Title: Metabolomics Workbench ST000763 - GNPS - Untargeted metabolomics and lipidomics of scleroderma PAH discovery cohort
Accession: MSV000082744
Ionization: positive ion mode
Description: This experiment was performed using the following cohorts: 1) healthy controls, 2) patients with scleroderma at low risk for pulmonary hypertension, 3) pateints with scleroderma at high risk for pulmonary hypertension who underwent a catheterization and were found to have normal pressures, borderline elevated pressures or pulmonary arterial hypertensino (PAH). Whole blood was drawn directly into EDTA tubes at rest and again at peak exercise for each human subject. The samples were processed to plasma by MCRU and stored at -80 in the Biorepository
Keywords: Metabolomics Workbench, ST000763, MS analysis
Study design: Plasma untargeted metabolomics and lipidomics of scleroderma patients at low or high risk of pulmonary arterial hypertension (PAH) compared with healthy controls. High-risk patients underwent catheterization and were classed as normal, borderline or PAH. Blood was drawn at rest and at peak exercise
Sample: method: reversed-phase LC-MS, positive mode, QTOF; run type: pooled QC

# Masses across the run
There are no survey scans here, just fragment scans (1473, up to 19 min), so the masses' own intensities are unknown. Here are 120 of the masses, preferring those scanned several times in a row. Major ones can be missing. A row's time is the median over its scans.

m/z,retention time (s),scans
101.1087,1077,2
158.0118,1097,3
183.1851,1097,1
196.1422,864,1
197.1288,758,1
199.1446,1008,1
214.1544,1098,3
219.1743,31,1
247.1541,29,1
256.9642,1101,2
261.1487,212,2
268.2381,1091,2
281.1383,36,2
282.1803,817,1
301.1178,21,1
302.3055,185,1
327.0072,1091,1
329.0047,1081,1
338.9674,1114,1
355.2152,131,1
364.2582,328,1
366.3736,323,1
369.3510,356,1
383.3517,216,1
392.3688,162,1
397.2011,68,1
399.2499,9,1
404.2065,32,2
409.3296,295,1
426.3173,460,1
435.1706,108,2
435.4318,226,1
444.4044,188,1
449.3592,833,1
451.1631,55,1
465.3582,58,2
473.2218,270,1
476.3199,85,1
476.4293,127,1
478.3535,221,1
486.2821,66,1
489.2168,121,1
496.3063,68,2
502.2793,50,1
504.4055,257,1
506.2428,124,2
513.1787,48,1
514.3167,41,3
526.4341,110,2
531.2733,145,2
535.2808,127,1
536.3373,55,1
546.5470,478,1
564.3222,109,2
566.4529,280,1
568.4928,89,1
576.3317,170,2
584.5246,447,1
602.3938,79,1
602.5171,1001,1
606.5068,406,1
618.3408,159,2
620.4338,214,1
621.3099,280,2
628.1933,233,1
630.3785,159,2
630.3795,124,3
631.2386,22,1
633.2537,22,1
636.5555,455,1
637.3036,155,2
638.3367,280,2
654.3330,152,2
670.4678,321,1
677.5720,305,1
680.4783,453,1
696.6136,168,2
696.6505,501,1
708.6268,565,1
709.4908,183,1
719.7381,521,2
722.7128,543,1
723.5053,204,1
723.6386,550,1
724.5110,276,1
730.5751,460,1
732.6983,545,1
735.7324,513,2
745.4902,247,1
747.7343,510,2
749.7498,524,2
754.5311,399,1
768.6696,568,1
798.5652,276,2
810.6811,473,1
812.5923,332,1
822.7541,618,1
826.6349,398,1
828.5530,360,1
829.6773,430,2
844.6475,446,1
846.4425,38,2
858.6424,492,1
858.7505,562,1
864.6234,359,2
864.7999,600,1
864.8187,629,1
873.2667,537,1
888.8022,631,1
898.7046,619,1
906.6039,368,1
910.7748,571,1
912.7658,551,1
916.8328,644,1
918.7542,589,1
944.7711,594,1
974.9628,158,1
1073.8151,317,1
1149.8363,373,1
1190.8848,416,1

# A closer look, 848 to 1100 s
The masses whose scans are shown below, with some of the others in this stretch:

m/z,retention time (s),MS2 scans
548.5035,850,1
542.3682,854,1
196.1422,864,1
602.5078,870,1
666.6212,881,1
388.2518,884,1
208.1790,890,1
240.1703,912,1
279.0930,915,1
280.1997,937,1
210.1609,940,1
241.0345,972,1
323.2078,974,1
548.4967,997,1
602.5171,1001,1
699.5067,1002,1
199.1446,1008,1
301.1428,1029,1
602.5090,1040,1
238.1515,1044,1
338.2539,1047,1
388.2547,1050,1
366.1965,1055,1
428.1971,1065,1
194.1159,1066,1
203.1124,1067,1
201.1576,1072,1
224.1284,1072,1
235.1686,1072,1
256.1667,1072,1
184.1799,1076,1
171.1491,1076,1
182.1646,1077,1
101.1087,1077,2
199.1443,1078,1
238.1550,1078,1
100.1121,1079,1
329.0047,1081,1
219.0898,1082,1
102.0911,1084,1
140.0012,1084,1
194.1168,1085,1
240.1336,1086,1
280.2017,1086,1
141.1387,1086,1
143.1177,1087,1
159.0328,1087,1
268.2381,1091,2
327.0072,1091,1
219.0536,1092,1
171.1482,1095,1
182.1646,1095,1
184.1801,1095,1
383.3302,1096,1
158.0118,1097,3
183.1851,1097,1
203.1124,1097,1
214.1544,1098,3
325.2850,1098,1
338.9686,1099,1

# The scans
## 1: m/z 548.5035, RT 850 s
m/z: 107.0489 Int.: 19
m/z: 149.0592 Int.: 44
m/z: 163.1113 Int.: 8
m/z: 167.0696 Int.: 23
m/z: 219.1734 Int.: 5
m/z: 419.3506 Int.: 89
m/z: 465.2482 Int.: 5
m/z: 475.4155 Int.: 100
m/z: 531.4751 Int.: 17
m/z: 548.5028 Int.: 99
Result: Likely Irganox 1076, CCCCCCCCCCCCCCCCCCOC(=O)CCc1cc(C(C)(C)C)c(O)c(C(C)(C)C)c1 or a close isomer (C35H62O3, [M+NH4]+). Class: Fatty Acyls.
Peak assignments:
- 548.5028 precursor
- 531.4751 C35H63O3+ loss of NH3
- 475.4155 C31H55O3+ loss of C4H11N
- 419.3506 C27H47O3+
- 219.1734 C15H23O+
- 167.0696 C9H11O3+
- 163.1113 C11H15O+
- 149.0592 C9H9O2+
- 107.0489 C7H7O+
Candidates for C35H62O3 [M+NH4]+, with the chance of each:
- Irganox 1076, CCCCCCCCCCCCCCCCCCOC(=O)CCc1cc(C(C)(C)C)c(O)c(C(C)(C)C)c1 45%
- octadecyl 3-(2,3-ditert-butyl-4-hydroxyphenyl)propanoate, CCCCCCCCCCCCCCCCCCOC(=O)CCc1ccc(O)c(C(C)(C)C)c1C(C)(C)C 3%
- none of these 52%

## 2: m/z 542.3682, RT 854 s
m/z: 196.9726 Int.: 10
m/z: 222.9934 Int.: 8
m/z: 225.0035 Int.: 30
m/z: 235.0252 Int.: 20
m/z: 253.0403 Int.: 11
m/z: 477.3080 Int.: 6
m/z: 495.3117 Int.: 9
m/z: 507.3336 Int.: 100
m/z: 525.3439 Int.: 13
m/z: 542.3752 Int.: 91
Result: Mass differences fit NH3 to 525.3439, H2O + NH3 to 507.3336.

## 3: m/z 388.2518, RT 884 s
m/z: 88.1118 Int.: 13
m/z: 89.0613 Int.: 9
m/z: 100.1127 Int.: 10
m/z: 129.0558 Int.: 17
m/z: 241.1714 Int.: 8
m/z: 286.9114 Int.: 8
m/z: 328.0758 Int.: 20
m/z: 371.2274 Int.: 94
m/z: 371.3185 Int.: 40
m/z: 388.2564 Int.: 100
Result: Tentatively Octaethylene glycol, OCCOCCOCCOCCOCCOCCOCCOCCO (C16H34O9, [M+NH4]+). A better scan would help confirm this.
Peak assignments:
- 388.2564 precursor
- 371.2274 C16H35O9+ loss of NH3
Candidates for C16H34O9 [M+NH4]+, with the chance of each:
- Octaethylene glycol, OCCOCCOCCOCCOCCOCCOCCOCCO 55%
- none of these 45%

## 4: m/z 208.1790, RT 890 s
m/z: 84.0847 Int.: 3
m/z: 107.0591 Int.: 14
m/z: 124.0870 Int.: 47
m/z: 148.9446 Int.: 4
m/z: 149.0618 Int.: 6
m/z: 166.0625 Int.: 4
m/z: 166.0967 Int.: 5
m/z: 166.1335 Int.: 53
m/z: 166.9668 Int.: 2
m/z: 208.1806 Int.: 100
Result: Ion C12H22N3+, likely [M+H]+ of C12H21N3; structure open.
Peak assignments:
- 208.1806 precursor
- 166.1335 C9H16N3+ loss of C3H6
- 124.0870 C6H10N3+ loss of C6H12

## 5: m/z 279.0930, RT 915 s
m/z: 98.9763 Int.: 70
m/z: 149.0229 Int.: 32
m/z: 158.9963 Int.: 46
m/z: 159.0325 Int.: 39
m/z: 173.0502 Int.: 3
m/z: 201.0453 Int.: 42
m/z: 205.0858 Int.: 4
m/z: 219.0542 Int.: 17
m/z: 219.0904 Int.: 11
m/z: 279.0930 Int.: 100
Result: Composition C18H16OP+; not identified further. Some main peaks are unassigned, so the spectrum may be mixed.

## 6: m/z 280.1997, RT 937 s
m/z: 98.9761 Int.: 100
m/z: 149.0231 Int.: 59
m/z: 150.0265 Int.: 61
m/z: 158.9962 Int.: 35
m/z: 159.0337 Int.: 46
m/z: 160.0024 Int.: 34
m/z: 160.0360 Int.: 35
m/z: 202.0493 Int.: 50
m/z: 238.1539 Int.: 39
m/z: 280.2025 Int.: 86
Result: Mass differences fit C3H6 to 238.1539.

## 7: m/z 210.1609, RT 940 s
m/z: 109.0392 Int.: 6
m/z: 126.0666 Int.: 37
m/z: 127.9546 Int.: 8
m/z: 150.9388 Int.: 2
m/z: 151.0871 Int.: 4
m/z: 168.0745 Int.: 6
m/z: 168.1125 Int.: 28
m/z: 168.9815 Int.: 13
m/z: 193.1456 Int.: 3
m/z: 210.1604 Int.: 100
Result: Ion formula probably C11H20N3O+. A better scan would help confirm this.
Peak assignments:
- 210.1604 precursor
- 168.1125 C8H14N3O+ loss of C3H6
- 151.0871 C8H11N2O+ loss of C3H9N
- 126.0666 C5H8N3O+ loss of C6H12
- 109.0392 C5H5N2O+

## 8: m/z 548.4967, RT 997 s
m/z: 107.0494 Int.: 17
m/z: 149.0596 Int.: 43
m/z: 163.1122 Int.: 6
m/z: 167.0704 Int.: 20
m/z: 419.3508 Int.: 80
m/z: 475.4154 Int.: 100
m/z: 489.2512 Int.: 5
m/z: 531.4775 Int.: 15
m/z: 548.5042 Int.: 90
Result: By mass alone: 163.1122 C11H15O+, 107.0494 C7H7O+.

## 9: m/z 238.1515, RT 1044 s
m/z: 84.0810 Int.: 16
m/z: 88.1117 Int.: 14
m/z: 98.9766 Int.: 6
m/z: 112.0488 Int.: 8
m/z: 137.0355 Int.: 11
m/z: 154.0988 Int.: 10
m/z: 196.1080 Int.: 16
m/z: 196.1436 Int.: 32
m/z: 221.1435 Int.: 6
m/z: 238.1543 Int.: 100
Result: By mass alone: 88.1117 C5H14N+, 84.0810 C5H10N+.

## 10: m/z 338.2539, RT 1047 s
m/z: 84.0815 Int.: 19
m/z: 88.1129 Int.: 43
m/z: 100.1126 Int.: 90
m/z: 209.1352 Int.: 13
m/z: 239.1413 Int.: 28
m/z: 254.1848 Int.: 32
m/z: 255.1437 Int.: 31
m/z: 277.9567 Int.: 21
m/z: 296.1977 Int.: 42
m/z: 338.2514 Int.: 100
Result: By mass alone: 100.1126 C6H14N+, 88.1129 C5H14N+, 84.0815 C5H10N+.

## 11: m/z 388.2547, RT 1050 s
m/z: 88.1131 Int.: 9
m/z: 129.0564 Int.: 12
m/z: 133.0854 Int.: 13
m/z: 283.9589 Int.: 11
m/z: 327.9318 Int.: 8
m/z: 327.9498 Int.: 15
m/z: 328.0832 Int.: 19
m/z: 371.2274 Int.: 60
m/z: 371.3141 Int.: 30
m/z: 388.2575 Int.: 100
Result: Mass differences fit NH3 to 371.2274. By mass alone: 88.1131 C5H14N+.

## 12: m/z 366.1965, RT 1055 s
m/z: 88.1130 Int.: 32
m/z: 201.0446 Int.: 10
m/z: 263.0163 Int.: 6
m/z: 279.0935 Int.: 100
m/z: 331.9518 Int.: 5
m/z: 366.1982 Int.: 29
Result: Candidate ion formulas, none certain: C25H24N3+ 0.73. Assuming C25H24N3+: peaks explained: 279.0935 C20H11N2+, 88.1130 C5H14N+.

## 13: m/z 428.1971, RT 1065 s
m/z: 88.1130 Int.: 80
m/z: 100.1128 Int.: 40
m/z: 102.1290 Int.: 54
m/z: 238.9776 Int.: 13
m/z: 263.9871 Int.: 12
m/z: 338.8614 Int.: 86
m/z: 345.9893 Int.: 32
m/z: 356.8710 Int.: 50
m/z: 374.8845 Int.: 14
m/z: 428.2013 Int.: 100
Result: By mass alone: 100.1128 C6H14N+, 88.1130 C5H14N+.

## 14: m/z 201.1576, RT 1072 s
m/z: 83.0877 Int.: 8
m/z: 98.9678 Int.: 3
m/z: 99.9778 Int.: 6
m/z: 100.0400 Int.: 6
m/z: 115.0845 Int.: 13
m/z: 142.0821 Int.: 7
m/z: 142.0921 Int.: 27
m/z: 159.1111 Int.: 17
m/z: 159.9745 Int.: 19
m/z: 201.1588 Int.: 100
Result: Mass differences fit C3H6 to 159.1111.

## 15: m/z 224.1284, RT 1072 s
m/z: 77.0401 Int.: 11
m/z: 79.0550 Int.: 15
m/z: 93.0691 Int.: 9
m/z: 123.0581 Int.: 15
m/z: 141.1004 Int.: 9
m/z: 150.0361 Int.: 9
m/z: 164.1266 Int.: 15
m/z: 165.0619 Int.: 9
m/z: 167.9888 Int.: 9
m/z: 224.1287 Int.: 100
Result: Ion formula probably C12H18NO3+.

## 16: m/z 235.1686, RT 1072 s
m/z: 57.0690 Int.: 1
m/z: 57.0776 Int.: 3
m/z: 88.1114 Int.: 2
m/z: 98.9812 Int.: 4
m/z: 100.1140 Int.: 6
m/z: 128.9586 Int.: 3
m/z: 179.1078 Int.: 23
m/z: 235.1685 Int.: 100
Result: Ion C15H23O2+, likely [M+H]+ of C15H22O2; structure open. A better scan would help confirm this.
Peak assignments:
- 235.1685 precursor
- 179.1078 C11H15O2+ loss of C4H8
- 57.0690 C4H9+

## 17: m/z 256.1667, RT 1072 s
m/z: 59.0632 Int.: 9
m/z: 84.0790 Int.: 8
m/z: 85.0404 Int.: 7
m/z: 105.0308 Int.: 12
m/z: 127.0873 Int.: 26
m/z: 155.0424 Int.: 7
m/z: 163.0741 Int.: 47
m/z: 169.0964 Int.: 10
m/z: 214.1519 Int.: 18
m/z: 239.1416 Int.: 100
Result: Ion formula probably C12H22N3O3+. A better scan would help confirm this.

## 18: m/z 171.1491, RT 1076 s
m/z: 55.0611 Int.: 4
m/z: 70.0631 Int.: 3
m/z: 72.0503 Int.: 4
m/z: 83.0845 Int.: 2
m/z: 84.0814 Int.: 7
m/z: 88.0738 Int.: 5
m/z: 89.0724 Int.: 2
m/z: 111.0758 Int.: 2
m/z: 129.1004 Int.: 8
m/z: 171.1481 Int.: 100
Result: Ion formula probably C9H19N2O+. A better scan would help confirm this.

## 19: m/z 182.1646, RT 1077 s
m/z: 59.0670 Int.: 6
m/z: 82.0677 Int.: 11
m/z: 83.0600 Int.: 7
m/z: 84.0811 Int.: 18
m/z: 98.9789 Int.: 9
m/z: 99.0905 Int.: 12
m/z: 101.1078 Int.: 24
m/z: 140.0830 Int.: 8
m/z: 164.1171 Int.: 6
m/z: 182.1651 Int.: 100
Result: Ion formula probably C10H20N3+. A better scan would help confirm this.

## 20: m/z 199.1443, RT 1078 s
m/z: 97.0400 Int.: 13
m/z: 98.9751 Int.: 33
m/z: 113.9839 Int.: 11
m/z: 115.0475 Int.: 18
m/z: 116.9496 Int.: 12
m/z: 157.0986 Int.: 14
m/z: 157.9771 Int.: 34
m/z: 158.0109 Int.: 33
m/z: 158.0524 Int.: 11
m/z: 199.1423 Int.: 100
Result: Mass differences fit C3H6 to 157.0986. By mass alone: 97.0400 C4H5N2O+.

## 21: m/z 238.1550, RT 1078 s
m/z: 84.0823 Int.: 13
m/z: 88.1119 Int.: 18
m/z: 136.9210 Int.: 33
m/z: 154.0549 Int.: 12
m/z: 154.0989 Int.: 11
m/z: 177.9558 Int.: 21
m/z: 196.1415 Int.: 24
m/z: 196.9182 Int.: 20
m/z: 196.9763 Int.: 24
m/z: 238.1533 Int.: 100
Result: By mass alone: 88.1119 C5H14N+.

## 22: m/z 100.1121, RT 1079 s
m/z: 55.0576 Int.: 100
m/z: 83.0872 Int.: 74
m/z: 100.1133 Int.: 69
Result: Composition C6H14N+; not identified further. A better scan would help confirm this.

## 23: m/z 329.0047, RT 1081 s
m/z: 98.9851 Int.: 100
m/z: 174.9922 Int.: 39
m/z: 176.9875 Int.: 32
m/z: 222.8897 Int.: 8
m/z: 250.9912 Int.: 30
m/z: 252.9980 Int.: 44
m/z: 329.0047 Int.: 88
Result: Ion C10H14KN2O4S2+, likely [M+K]+ of C10H14N2O4S2; structure open. Class: Benzene and substituted derivatives. A better scan would help confirm this.
Peak assignments:
- 329.0047 precursor
- 176.9875 C6H6KN2S+
- 98.9851 C2H4KO2+

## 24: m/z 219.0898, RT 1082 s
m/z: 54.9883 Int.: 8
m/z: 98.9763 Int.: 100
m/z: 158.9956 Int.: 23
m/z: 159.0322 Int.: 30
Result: Reads as metal adduct ion.

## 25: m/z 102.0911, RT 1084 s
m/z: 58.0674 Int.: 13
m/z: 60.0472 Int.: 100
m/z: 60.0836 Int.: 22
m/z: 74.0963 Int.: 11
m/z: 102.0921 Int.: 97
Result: Ion formula probably C5H12NO+.

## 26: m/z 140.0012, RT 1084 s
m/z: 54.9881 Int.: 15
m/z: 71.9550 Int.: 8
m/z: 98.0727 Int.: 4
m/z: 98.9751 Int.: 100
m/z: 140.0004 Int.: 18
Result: Reads as inorganic or metal-containing ion.

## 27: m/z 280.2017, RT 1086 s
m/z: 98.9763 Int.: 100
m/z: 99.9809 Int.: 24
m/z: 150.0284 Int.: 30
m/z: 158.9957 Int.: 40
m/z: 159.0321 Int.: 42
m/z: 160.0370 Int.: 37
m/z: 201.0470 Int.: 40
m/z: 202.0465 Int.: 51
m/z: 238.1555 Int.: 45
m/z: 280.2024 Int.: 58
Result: Mass differences fit C3H6 to 238.1555.

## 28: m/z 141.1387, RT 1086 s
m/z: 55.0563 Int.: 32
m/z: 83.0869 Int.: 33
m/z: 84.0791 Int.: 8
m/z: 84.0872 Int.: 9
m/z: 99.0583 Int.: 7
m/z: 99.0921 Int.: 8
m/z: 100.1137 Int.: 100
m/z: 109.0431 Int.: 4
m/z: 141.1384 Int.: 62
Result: Ion formula probably C8H17N2+. Some main peaks are unassigned, so the spectrum may be mixed.

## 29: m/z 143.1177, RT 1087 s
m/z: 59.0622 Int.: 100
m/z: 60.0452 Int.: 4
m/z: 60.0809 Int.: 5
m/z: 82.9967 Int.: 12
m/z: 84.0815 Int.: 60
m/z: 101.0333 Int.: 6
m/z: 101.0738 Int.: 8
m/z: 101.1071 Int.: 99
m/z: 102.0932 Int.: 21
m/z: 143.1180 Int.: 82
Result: Ion C7H15N2O+, likely [M+H]+ of C7H14N2O; structure open.
Peak assignments:
- 143.1180 precursor
- 101.1071 C5H13N2+ loss of C2H2O
- 84.0815 C5H10N+ loss of C2H5NO
- 60.0809 C3H10N+ loss of C4H5NO
- 60.0452 C2H6NO+ loss of C5H9N

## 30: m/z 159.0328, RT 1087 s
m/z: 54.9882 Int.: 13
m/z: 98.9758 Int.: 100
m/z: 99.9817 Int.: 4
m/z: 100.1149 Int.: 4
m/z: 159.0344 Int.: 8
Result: Reads as inorganic or metal-containing ion.

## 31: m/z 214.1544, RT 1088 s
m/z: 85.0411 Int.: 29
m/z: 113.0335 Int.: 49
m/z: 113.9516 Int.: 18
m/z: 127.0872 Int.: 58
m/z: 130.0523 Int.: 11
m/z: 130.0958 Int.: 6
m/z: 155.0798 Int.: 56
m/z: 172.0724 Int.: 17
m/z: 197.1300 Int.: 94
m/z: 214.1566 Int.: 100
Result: Ion formula probably C10H20N3O2+. A better scan would help confirm this.

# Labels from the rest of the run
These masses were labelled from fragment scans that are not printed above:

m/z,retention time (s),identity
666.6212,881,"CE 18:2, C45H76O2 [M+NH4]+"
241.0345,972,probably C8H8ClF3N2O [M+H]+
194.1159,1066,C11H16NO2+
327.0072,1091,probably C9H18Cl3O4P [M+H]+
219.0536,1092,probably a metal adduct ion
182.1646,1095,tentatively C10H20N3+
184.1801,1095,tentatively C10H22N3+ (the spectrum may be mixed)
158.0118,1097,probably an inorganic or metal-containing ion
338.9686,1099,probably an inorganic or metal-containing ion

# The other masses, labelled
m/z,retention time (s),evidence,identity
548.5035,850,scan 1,"likely Irganox 1076 or an isomer, C35H62O3 [M+NH4]+, usually a lab contaminant"
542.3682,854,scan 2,no label
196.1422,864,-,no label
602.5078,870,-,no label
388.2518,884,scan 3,"tentatively Octaethylene glycol, C16H34O9 [M+NH4]+, usually a lab contaminant"
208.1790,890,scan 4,probably C12H21N3 [M+H]+
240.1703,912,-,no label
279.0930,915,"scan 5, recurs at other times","probably C18H16OP+ (the spectrum may be mixed) (perhaps background, or a peak's tail)"
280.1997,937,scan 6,no label
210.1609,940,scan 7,tentatively C11H20N3O+
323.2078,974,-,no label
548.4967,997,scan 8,no label
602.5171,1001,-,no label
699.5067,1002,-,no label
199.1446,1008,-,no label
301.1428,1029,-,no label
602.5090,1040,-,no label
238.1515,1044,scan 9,no label
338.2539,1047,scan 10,no label
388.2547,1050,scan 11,no label
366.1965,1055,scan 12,no label
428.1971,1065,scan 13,no label
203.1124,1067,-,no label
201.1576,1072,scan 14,no label
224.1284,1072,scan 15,tentatively C12H18NO3+
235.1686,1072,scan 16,probably C15H22O2 [M+H]+
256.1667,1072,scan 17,tentatively C12H22N3O3+
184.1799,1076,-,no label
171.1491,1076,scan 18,tentatively C9H19N2O+
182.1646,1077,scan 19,tentatively C10H20N3+
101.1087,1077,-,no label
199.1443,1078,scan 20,no label
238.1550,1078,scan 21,no label
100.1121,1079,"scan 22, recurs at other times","probably C6H14N+ (perhaps background, or a peak's tail)"
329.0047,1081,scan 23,probably C10H14N2O4S2 [M+K]+
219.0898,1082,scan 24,probably a metal adduct ion
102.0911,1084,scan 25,tentatively C5H12NO+
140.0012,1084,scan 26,probably an inorganic or metal-containing ion
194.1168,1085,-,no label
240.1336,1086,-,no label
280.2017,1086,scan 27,no label
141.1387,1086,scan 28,tentatively C8H17N2+ (the spectrum may be mixed)
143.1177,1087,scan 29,probably C7H14N2O [M+H]+
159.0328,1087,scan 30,probably an inorganic or metal-containing ion
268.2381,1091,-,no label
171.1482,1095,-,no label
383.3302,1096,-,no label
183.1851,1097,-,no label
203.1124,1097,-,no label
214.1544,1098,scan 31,tentatively C10H20N3O2+
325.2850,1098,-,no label